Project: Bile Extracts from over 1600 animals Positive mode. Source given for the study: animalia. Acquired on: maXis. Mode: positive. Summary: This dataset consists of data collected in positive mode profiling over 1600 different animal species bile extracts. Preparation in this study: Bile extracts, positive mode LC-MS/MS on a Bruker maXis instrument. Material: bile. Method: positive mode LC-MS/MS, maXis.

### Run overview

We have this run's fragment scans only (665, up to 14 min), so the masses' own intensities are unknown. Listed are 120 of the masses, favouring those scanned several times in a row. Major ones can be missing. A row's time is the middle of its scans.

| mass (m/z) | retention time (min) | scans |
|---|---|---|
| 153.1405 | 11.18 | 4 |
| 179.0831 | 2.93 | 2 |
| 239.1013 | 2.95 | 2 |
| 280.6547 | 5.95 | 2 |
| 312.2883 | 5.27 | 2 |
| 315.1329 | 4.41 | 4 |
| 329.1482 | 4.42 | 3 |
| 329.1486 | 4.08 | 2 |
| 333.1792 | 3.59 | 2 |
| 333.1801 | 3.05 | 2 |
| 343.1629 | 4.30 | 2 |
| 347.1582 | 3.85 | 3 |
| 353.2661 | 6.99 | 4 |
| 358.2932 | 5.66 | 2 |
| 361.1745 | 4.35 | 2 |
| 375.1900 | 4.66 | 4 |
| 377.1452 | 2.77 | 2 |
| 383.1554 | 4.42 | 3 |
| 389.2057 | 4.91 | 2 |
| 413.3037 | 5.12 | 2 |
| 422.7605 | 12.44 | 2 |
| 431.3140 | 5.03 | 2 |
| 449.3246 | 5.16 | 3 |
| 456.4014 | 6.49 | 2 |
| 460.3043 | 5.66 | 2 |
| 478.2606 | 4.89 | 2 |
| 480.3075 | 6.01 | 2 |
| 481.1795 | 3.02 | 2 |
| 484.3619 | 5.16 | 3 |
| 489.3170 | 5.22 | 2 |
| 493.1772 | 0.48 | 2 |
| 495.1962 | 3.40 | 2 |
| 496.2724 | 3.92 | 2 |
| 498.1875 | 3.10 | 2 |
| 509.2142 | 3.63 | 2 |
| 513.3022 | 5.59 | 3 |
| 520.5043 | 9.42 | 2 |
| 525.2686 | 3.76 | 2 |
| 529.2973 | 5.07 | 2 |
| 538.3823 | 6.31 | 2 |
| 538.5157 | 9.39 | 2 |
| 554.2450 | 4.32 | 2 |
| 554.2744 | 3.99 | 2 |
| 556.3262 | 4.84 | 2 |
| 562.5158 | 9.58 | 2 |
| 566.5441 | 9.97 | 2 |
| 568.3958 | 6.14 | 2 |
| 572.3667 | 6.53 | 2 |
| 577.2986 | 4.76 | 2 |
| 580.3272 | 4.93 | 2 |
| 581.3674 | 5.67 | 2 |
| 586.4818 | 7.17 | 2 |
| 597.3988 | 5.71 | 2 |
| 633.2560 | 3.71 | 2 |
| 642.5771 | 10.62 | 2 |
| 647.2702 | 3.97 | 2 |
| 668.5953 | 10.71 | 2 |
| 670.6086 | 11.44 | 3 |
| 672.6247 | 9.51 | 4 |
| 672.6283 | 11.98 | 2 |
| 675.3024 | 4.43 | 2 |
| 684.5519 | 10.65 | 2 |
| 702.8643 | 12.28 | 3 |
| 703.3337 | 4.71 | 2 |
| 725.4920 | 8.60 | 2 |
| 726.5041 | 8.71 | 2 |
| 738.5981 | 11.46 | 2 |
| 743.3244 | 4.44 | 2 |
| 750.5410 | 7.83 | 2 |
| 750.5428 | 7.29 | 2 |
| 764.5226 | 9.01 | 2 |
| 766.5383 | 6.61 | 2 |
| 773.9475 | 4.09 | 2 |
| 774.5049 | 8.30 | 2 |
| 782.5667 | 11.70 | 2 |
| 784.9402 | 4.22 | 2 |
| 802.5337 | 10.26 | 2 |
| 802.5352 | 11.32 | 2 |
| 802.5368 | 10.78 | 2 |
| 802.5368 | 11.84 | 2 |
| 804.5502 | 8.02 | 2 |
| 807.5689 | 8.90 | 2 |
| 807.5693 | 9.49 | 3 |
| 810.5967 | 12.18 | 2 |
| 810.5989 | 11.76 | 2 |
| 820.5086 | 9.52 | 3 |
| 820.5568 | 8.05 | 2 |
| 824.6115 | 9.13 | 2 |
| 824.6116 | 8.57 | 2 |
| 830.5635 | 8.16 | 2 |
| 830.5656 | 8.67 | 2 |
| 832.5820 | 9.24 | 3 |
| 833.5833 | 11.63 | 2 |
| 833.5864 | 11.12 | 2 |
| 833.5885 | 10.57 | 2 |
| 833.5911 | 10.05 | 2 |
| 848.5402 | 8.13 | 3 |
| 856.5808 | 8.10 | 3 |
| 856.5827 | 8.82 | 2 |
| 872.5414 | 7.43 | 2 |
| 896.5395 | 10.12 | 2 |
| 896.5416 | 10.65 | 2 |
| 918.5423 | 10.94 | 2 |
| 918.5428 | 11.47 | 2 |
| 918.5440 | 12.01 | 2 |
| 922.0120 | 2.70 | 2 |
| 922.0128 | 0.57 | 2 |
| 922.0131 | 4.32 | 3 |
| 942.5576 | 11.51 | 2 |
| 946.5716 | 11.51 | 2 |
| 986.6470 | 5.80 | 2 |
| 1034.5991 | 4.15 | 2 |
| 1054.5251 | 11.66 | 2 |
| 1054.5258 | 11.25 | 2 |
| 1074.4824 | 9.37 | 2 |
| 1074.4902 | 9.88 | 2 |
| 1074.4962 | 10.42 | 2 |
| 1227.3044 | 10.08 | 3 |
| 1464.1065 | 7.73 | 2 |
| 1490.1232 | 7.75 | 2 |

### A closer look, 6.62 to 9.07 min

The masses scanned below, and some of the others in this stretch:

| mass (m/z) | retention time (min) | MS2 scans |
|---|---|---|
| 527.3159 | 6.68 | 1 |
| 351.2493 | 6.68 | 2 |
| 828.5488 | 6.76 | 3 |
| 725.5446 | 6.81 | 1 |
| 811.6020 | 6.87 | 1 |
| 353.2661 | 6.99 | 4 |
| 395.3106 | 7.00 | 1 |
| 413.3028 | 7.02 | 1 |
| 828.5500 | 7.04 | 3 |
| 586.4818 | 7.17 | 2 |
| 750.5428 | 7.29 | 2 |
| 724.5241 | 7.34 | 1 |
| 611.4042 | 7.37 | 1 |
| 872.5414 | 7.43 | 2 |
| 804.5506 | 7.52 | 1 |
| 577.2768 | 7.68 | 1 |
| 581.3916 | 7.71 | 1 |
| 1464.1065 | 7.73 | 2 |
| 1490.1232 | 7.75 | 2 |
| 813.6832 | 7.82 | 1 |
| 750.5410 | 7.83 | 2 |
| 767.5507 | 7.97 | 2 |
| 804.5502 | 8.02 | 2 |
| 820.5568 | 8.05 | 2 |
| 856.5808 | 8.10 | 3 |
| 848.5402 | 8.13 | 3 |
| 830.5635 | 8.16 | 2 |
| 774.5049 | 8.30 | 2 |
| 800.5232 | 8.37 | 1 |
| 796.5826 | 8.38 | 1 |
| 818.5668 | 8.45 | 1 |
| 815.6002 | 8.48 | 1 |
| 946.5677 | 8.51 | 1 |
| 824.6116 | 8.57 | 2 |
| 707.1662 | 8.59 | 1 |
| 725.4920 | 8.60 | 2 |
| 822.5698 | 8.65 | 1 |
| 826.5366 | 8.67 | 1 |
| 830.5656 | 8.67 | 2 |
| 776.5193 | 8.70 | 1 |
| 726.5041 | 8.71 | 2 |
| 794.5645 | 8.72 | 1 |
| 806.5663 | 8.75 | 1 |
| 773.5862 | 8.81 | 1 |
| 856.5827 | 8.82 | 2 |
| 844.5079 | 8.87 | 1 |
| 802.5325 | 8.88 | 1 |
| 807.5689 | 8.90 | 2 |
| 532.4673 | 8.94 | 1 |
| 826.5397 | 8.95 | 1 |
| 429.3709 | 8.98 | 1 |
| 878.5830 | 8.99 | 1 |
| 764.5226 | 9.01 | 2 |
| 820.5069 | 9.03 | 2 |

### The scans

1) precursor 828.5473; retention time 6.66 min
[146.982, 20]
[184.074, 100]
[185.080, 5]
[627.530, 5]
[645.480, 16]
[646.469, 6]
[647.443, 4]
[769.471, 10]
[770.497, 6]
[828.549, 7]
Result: Ion formula probably C46H80NNaO8P+. Likely class: Glycerophospholipids. A better scan would help confirm this.

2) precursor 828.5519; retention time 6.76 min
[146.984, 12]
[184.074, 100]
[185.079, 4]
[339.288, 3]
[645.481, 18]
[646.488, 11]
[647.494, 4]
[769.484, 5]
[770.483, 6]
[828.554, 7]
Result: Ion formula probably C46H80NNaO8P+. Likely class: Glycerophospholipids.

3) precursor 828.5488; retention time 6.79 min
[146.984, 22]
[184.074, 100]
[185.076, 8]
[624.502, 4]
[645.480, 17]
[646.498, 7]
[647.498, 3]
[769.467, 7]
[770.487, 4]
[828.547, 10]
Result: Fragments: 184.074 C5H15NO4P+, 146.984 C4H4O4P+. Likely the lipid PC 40:9 (C48H78NO8P, [M+H]+).

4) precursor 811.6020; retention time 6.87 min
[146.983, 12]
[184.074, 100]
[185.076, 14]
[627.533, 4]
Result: Likely the lipid PC 38:4 (C46H84NO8P, [M+H]+). What was isolated is the M+1 isotope of that ion.

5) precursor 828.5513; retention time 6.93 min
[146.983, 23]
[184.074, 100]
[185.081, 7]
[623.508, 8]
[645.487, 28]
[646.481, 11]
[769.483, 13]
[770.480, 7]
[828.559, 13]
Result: Peaks explained: 185.081 C9H13O4+, 146.983 C4H4O4P+. Ion formula probably C46H80NNaO8P+.

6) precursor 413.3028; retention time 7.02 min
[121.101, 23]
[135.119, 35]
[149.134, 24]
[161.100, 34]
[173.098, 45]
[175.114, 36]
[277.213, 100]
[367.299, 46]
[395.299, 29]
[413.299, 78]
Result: Mass differences fit CH2O2 to 367.299. Fragments with one fitting formula: 121.101 C9H13+.

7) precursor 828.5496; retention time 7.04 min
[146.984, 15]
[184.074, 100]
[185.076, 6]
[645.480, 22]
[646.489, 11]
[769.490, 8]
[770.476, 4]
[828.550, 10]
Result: Ion formula probably C46H80NNaO8P+. Likely class: Glycerophospholipids.

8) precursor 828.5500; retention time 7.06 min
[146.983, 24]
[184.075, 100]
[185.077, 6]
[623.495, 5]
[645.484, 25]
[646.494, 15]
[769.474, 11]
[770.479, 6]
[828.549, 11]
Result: Peaks explained: 769.474 C43H71NaO8P+, 184.075 C12H10NO+, 146.983 C4H4O4P+. Ion formula probably C46H80NNaO8P+. Likely class: Glycerophospholipids.

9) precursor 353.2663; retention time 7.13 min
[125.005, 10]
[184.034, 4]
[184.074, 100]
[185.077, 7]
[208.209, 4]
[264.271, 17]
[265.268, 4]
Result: Tentative formulas, best first: C21H37O4+ 0.16.

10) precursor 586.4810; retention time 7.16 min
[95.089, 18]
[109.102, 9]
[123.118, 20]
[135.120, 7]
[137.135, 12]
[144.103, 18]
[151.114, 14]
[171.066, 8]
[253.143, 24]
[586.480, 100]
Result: Unassigned.

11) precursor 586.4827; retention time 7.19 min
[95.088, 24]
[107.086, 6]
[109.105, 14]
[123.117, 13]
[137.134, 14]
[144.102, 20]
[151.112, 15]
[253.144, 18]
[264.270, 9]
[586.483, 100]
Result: Fragments with one fitting formula: 151.112 C10H15O+, 144.102 C7H14NO2+, 123.117 C9H15+, 107.086 C8H11+.

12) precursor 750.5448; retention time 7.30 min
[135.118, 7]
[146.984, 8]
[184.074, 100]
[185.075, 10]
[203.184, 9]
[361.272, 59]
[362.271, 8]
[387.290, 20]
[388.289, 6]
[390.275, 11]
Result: Assigned product ions: 390.275 C20H41NO4P+, 387.290 C25H39O3+, 362.271 C22H36NO3+, 361.272 C23H37O3+, 146.984 C4H4O4P+. Ion formula C43H77NO7P+; adduct and structure open.

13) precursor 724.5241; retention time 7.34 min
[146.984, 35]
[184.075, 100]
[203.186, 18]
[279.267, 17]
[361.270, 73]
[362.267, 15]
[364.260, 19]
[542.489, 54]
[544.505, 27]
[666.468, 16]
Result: Fragment formulas: 184.075 C12H10NO+, 146.984 C4H4O4P+. Ion formula probably C41H75NO7P+.

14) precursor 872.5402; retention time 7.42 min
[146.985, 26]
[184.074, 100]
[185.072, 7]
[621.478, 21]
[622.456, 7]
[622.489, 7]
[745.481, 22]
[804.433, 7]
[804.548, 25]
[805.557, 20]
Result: Ion formula probably C47H80NNaO10P+. Another ion of the same compound would help confirm this.

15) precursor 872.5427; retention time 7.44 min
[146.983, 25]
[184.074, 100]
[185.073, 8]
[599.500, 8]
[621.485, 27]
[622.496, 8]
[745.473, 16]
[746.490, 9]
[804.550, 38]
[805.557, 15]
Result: Ion formula probably C47H80NNaO10P+. Another ion of the same compound would help confirm this.

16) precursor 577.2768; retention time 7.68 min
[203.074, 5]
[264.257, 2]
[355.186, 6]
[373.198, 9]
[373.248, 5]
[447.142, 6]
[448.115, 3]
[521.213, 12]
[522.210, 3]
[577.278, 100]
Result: Likely formula C32H42O8 ([M+Na]+, ion C32H42NaO8+). A better scan would help confirm this.

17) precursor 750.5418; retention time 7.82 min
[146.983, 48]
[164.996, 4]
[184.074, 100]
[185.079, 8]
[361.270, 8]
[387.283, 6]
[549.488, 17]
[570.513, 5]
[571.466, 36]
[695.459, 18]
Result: Ion formula C43H77NO7P+; adduct and structure open. Likely class: Glycerophospholipids. A better scan would help confirm this.

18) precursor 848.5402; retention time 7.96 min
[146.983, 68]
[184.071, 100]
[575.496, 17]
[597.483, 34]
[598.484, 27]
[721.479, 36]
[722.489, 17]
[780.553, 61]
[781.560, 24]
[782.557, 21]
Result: Ion formula probably C45H80NNaO10P+. Another ion of the same compound would help confirm this.

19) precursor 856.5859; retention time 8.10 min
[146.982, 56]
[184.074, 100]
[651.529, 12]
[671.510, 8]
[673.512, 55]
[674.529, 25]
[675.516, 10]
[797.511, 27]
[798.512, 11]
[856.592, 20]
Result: Ion formula probably C48H84NNaO8P+. Likely class: Glycerophospholipids. A better scan would help confirm this.

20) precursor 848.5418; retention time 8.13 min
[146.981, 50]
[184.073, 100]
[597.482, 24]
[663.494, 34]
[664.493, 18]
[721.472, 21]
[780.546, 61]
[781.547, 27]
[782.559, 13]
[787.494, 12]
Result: Ion formula probably C45H80NNaO10P+. Another ion of the same compound would help confirm this.

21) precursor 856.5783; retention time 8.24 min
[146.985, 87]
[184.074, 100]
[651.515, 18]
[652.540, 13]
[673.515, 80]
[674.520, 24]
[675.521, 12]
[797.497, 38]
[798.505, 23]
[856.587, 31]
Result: Assigned ions: 798.505 C44H74NNaO8P+, 146.985 C4H4O4P+. Ion formula probably C48H84NNaO8P+. Likely class: Glycerophospholipids.

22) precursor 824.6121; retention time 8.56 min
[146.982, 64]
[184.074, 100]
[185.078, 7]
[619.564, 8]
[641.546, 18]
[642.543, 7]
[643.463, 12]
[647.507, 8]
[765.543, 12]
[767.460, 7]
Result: Assigned product ions: 765.543 C42H79NaO8P+, 643.463 C34H69NaO7P+, 642.543 C39H73NNaO4+, 146.982 C2H5NaO4P+. Ion formula probably C45H88NNaO8P+. Likely class: Glycerophospholipids.

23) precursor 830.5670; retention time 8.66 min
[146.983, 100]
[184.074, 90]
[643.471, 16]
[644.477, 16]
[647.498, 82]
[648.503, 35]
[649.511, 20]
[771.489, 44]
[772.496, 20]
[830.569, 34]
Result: Ion formula C46H82NNaO8P+; adduct and structure open. Likely class: Glycerophospholipids.

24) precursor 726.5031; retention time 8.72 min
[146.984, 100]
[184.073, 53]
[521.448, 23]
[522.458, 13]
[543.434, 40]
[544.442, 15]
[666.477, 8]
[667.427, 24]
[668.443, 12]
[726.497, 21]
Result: Fragments: 667.427 C35H65NaO8P+, 146.984 C4H4O4P+. Likely formula C38H74NO8P ([M+Na]+, ion C38H74NNaO8P+). Likely class: Glycerophospholipids.

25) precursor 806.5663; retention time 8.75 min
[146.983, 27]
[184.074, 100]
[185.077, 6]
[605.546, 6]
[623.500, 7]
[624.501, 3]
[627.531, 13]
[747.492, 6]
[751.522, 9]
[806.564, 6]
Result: Assigned product ions: 751.522 C43H76O8P+, 747.492 C43H72O8P+, 627.531 C41H71O4+, 605.546 C39H73O4+, 184.074 C5H15NO4P+, 146.983 C4H4O4P+. Likely formula C46H80NO8P ([M+H]+, ion C46H81NO8P+). Likely class: Glycerophospholipids.

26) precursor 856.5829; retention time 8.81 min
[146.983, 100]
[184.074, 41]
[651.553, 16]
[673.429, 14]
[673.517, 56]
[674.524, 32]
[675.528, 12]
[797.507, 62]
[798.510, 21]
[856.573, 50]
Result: Assigned ions: 797.507 C47H74O8P+, 146.983 C4H4O4P+. Ion formula probably C50H83NO8P+.

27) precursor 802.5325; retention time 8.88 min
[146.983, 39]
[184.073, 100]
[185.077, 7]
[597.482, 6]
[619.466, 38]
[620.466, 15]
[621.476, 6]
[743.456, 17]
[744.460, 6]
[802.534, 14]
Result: Ion formula C44H78NNaO8P+; adduct and structure open. Likely class: Glycerophospholipids.

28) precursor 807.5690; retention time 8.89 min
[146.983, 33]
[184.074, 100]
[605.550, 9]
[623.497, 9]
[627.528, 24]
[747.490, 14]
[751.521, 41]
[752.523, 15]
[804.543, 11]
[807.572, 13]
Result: Likely the lipid PC 38:6 (C46H80NO8P, [M+H]+). What was isolated is the M+1 isotope of that ion.

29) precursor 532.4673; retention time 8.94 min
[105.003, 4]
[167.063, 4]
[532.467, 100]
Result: Ion formula probably C34H62NO3+. A better scan would help confirm this.

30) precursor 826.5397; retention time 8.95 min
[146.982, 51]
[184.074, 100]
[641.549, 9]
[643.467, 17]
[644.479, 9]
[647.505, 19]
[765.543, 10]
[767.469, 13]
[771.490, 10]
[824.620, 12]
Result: Tentatively the lipid PC 40:9;O (C48H78NO9P, [M+H-H2O]+). A better scan would help confirm this.

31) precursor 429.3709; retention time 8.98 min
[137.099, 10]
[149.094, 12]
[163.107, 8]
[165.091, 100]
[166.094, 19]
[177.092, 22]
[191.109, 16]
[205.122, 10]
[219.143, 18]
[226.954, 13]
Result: Assigned product ions: 205.122 C13H17O2+, 165.091 C10H13O2+. Ion formula C29H49O2+; adduct and structure open.

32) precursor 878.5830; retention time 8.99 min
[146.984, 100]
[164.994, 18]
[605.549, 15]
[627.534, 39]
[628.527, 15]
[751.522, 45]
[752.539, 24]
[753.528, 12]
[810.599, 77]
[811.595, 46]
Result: Ion formula probably C47H86NNaO10P+. Another ion of the same compound would help confirm this.

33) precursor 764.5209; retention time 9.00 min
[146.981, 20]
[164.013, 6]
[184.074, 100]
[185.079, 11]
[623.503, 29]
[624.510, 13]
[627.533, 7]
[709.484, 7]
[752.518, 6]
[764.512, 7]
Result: Fragments: 627.533 C41H71O4+, 624.510 C37H71NO4P+. Ion formula C43H75NO8P+; adduct and structure open. Likely class: Glycerophospholipids.

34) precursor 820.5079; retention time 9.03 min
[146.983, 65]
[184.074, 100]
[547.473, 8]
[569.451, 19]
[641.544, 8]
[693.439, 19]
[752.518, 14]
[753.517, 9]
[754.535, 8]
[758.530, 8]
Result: Peaks explained: 547.473 C35H63O4+, 184.074 C5H15NO4P+, 146.983 C4H4O4P+. Tentatively the lipid PS 39:7 (C45H74NO10P, [M+H]+).

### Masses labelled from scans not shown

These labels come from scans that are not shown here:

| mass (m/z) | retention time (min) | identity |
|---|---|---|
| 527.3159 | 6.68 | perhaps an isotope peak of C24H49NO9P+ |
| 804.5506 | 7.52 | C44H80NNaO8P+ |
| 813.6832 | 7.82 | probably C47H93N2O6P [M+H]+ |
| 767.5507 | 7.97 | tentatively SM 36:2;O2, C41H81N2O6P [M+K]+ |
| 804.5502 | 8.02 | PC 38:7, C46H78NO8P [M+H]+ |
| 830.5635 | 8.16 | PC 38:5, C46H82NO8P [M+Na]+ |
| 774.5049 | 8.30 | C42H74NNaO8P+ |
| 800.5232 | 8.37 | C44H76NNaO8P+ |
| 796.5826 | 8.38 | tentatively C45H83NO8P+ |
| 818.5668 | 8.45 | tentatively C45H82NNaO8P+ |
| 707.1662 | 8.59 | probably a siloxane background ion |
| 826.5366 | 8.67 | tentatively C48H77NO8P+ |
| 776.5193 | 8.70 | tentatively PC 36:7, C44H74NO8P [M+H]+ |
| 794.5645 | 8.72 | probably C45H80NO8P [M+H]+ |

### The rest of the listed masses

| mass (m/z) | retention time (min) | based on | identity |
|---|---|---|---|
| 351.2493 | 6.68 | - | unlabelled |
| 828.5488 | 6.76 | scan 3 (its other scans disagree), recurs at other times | likely PC 40:9, C48H78NO8P [M+H]+ (perhaps background, or a peak's tail) |
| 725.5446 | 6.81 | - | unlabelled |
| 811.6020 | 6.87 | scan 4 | perhaps an isotope peak of C46H85NO8P+ |
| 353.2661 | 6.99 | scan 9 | unlabelled |
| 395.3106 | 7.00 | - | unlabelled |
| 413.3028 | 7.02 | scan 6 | unlabelled |
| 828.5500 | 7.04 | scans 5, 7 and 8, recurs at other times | tentatively C46H80NNaO8P+ (perhaps background, or a peak's tail) |
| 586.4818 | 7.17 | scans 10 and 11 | unlabelled |
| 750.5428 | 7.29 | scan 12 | C43H77NO7P+ |
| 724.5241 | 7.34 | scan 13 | tentatively C41H75NO7P+ |
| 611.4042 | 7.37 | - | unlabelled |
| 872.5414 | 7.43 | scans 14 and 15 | tentatively C47H80NNaO10P+ |
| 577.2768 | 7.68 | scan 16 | probably C32H42O8 [M+Na]+ |
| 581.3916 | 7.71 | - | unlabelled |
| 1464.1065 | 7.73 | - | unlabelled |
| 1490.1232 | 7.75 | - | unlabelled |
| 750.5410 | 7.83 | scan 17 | probably C43H77NO7P+ |
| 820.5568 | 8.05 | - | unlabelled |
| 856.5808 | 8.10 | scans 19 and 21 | tentatively C48H84NNaO8P+ |
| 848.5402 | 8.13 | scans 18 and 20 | tentatively C45H80NNaO10P+ |
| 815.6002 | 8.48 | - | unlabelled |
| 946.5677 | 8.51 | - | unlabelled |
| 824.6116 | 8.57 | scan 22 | tentatively C45H88NNaO8P+ |
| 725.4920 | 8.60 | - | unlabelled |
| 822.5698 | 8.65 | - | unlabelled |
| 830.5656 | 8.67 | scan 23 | C46H82NNaO8P+ |
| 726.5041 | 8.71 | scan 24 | probably C38H74NO8P [M+Na]+ |
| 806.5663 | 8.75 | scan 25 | probably C46H80NO8P [M+H]+ |
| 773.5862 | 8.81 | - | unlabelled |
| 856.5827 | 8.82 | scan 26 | tentatively C50H83NO8P+ |
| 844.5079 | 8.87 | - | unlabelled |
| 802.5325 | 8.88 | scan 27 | C44H78NNaO8P+ |
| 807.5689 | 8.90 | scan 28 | perhaps an isotope peak of C46H81NO8P+ |
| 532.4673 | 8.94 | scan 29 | tentatively C34H62NO3+ |
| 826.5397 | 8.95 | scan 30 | tentatively PC 40:9;O, C48H78NO9P [M+H-H2O]+ |
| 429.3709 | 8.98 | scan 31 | C29H49O2+ |
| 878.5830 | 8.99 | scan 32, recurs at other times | tentatively C47H86NNaO10P+ (perhaps background, or a peak's tail) |
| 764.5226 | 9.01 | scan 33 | C43H75NO8P+ |
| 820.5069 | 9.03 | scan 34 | tentatively PS 39:7, C45H74NO10P [M+H]+ |